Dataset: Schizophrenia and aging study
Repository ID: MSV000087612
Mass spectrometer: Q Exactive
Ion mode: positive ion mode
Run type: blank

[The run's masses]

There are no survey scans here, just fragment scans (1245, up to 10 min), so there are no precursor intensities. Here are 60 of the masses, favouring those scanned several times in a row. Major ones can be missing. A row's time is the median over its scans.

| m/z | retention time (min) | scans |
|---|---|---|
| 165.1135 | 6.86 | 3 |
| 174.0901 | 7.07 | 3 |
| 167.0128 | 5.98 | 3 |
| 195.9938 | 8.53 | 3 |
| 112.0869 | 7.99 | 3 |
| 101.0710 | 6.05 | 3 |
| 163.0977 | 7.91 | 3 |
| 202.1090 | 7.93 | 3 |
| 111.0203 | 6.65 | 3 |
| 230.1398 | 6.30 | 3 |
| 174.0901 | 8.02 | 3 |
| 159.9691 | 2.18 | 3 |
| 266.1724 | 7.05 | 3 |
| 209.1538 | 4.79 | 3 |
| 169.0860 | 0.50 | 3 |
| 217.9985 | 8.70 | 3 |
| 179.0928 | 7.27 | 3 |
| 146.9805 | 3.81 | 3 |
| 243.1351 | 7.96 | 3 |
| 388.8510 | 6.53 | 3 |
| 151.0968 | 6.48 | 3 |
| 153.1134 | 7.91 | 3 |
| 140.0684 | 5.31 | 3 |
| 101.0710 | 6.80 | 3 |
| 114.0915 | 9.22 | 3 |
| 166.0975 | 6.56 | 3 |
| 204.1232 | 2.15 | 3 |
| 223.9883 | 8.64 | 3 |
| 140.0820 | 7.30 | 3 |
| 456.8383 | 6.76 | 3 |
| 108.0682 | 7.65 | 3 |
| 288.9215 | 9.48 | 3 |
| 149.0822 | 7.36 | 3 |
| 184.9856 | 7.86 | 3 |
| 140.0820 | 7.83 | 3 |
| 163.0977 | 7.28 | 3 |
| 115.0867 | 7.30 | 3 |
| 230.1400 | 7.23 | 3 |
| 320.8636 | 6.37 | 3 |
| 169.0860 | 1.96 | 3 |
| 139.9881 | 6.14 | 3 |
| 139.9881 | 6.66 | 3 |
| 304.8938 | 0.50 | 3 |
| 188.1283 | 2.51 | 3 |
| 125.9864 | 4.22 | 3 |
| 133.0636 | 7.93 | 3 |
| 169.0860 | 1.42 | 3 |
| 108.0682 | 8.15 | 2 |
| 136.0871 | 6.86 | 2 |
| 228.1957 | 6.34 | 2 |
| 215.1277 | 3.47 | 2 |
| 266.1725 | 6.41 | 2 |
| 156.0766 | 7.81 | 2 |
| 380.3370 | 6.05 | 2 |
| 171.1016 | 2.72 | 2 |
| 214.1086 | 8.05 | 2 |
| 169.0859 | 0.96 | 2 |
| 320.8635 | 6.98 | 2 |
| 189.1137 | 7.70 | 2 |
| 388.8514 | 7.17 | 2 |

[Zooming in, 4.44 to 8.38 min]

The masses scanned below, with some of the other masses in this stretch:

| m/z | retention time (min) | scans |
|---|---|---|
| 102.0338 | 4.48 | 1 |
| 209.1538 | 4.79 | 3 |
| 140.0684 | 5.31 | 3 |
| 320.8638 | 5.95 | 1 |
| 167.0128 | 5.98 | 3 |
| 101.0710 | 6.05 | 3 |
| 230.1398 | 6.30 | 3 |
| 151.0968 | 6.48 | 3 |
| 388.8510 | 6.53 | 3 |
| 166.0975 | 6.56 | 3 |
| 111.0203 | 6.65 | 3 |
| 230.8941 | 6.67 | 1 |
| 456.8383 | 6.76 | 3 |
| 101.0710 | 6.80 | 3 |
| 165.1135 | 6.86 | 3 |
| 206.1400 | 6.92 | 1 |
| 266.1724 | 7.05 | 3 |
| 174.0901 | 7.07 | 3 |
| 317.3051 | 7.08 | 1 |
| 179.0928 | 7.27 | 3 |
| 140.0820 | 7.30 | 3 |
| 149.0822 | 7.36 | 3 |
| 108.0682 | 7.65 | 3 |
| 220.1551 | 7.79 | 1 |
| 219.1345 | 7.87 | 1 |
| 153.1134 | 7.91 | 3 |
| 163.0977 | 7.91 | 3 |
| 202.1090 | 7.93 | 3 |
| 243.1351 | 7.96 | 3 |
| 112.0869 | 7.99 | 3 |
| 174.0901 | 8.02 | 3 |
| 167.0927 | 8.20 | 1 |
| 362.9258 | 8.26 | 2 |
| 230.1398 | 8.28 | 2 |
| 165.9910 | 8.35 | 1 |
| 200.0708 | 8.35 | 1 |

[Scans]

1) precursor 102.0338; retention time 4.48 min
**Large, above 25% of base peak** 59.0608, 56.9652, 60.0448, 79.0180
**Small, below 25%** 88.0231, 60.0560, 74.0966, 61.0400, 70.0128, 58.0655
No confident match or formula.

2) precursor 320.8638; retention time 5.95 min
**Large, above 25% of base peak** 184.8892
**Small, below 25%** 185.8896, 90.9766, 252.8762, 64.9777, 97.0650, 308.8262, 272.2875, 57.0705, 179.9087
Reads as inorganic or metal-containing ion. Estimated probability 0.80.

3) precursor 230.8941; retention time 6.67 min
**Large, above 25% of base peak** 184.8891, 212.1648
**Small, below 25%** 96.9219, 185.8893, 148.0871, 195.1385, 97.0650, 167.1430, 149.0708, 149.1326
Losses from the precursor: CH2O2 to 184.8891.

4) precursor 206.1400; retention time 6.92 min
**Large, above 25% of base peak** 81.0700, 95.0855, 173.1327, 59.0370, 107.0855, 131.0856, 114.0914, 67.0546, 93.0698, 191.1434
Composition C10H16N5+; not identified further. This ion alone may not settle the call. Estimated probability 0.95.
Peak assignments:
  67.0546 C5H7+
  81.0700 C6H9+
  93.0698 C7H9+
  95.0855 C7H11+

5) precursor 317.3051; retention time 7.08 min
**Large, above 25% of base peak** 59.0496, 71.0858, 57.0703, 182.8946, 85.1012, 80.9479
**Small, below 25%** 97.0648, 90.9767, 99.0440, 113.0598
C19H41O3+; most likely C19H40O3 as [M+H]+. No structure assigned. Estimated probability 0.96.
Peak assignments:
  57.0703 C4H9+
  59.0496 C3H7O+
  71.0858 C5H11+
  85.1012 C6H13+
  97.0648 C6H9O+

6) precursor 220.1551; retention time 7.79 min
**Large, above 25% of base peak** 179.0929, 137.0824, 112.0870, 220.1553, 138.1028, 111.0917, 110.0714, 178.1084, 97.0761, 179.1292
Ion formula probably C11H18N5+. Estimated probability 0.52.
Peak assignments:
  97.0761 C5H9N2+
  110.0714 C5H8N3+
  111.0917 C6H11N2+
  112.0870 C5H10N3+
  137.0824 C6H9N4+ (loss of C5H9N)
  138.1028 C7H12N3+ (loss of C4H6N2)
  178.1084 C8H12N5+ (loss of C3H6)
  179.1292 C9H15N4+ (loss of C2H3N)
  220.1553 C11H18N5+ (precursor)

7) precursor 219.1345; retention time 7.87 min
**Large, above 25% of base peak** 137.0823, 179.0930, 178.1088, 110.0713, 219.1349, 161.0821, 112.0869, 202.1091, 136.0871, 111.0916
Composition C10H15N6+; not identified further. Estimated probability 0.97.
Peak assignments:
  110.0713 C5H8N3+
  111.0916 C6H11N2+
  112.0869 C5H10N3+
  136.0871 C7H10N3+ (loss of C3H5N3)
  137.0823 C6H9N4+ (loss of C4H6N2)
  161.0821 C8H9N4+ (loss of C2H6N2)
  178.1088 C8H12N5+ (loss of C2H3N)
  202.1091 C10H12N5+ (loss of NH3)
  219.1349 C10H15N6+ (precursor)

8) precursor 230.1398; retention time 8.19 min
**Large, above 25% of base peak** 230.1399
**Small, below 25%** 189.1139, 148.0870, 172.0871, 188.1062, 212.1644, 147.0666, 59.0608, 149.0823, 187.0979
Ion formula probably C12H16N5+. Estimated probability 0.67.
Peak assignments:
  59.0608 C2H7N2+
  147.0666 C7H7N4+ (loss of C5H9N)
  148.0870 C8H10N3+ (loss of C4H6N2)
  149.0823 C7H9N4+ (loss of C5H7N)
  172.0871 C10H10N3+ (loss of C2H6N2)
  187.0979 C10H11N4+ (loss of C2H5N)
  188.1062 C10H12N4+•
  189.1139 C10H13N4+ (loss of C2H3N)
  230.1399 C12H16N5+ (precursor)

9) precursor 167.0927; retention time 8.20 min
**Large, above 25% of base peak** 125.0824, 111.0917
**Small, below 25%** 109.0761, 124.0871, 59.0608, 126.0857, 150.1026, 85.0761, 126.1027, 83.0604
C7H11N4O+; most likely C7H10N4O as [M+H]+. No structure assigned. Estimated probability 0.87. Likely class: Organonitrogen compounds.
Chance of each structure for C7H10N4O [M+H]+:
  0.09 CC(=O)Nc1nc(C)nc(C)n1 (in silico)
  0.05 CC(=O)Nc1nnc(C)c(C)n1 (in silico)
  0.04 N-(4-amino-2-methylpyrimidin-5-yl)acetamide, CC(=O)Nc1cnc(C)nc1N
  0.82 none of these
Peak assignments:
  59.0608 C2H7N2+
  83.0604 C4H7N2+ (loss of C3H4N2O)
  85.0761 C4H9N2+ (loss of C3H2N2O)
  109.0761 C6H9N2+ (loss of CH2N2O)
  111.0917 C6H11N2+ (loss of CN2O)
  124.0871 C6H10N3+ (loss of HNCO)
  125.0824 C5H9N4+ (loss of C2H2O)

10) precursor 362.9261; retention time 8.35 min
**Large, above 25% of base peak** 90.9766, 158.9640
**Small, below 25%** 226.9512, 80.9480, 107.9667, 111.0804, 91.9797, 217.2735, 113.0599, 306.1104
Reads as salt cluster ion. Estimated probability 0.94.

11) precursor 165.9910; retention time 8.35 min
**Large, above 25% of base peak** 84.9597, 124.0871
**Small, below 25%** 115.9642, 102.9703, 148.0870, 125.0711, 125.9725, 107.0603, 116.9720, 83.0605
Reads as inorganic or metal-containing ion. This scan alone may not settle the call. Estimated probability 0.78.

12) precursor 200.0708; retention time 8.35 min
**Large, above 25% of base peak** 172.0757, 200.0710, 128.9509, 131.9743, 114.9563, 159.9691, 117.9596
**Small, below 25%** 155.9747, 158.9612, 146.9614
Ion formula probably C12H10NO2+. The call may need more than this one scan. Some main peaks are unassigned, so the spectrum may be mixed.

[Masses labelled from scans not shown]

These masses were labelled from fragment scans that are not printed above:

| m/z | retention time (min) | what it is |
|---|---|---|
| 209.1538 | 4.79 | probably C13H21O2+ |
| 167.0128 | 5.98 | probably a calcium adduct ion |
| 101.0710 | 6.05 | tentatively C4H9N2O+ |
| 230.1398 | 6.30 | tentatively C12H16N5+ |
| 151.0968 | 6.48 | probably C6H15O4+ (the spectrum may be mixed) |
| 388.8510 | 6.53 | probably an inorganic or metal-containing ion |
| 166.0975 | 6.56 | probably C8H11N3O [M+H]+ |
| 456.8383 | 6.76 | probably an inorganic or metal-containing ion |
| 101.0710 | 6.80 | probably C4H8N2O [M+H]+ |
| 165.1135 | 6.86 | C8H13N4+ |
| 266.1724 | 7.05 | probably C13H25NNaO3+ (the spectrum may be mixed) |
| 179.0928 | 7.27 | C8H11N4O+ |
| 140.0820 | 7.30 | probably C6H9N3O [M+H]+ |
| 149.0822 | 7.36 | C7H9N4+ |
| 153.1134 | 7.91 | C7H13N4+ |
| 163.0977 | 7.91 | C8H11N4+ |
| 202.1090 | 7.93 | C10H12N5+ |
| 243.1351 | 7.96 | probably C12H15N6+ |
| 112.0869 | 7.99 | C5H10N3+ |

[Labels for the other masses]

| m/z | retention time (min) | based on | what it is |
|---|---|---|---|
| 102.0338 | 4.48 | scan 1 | unknown |
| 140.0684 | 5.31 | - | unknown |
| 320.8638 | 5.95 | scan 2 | probably an inorganic or metal-containing ion |
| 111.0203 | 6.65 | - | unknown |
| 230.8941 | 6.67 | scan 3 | unknown |
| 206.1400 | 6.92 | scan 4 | probably C10H16N5+ |
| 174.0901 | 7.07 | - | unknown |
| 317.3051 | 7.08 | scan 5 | probably C19H40O3 [M+H]+ |
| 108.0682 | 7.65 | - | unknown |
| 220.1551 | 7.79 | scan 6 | tentatively C11H18N5+ |
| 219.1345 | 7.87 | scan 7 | C10H15N6+ |
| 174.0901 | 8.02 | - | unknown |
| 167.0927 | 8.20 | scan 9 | probably C7H10N4O [M+H]+ |
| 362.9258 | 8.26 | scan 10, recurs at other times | probably a salt cluster ion (perhaps background, or a peak's tail) |
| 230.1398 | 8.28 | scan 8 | tentatively C12H16N5+ |
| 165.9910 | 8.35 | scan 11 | probably an inorganic or metal-containing ion |
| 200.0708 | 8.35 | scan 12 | tentatively C12H10NO2+ (the spectrum may be mixed) |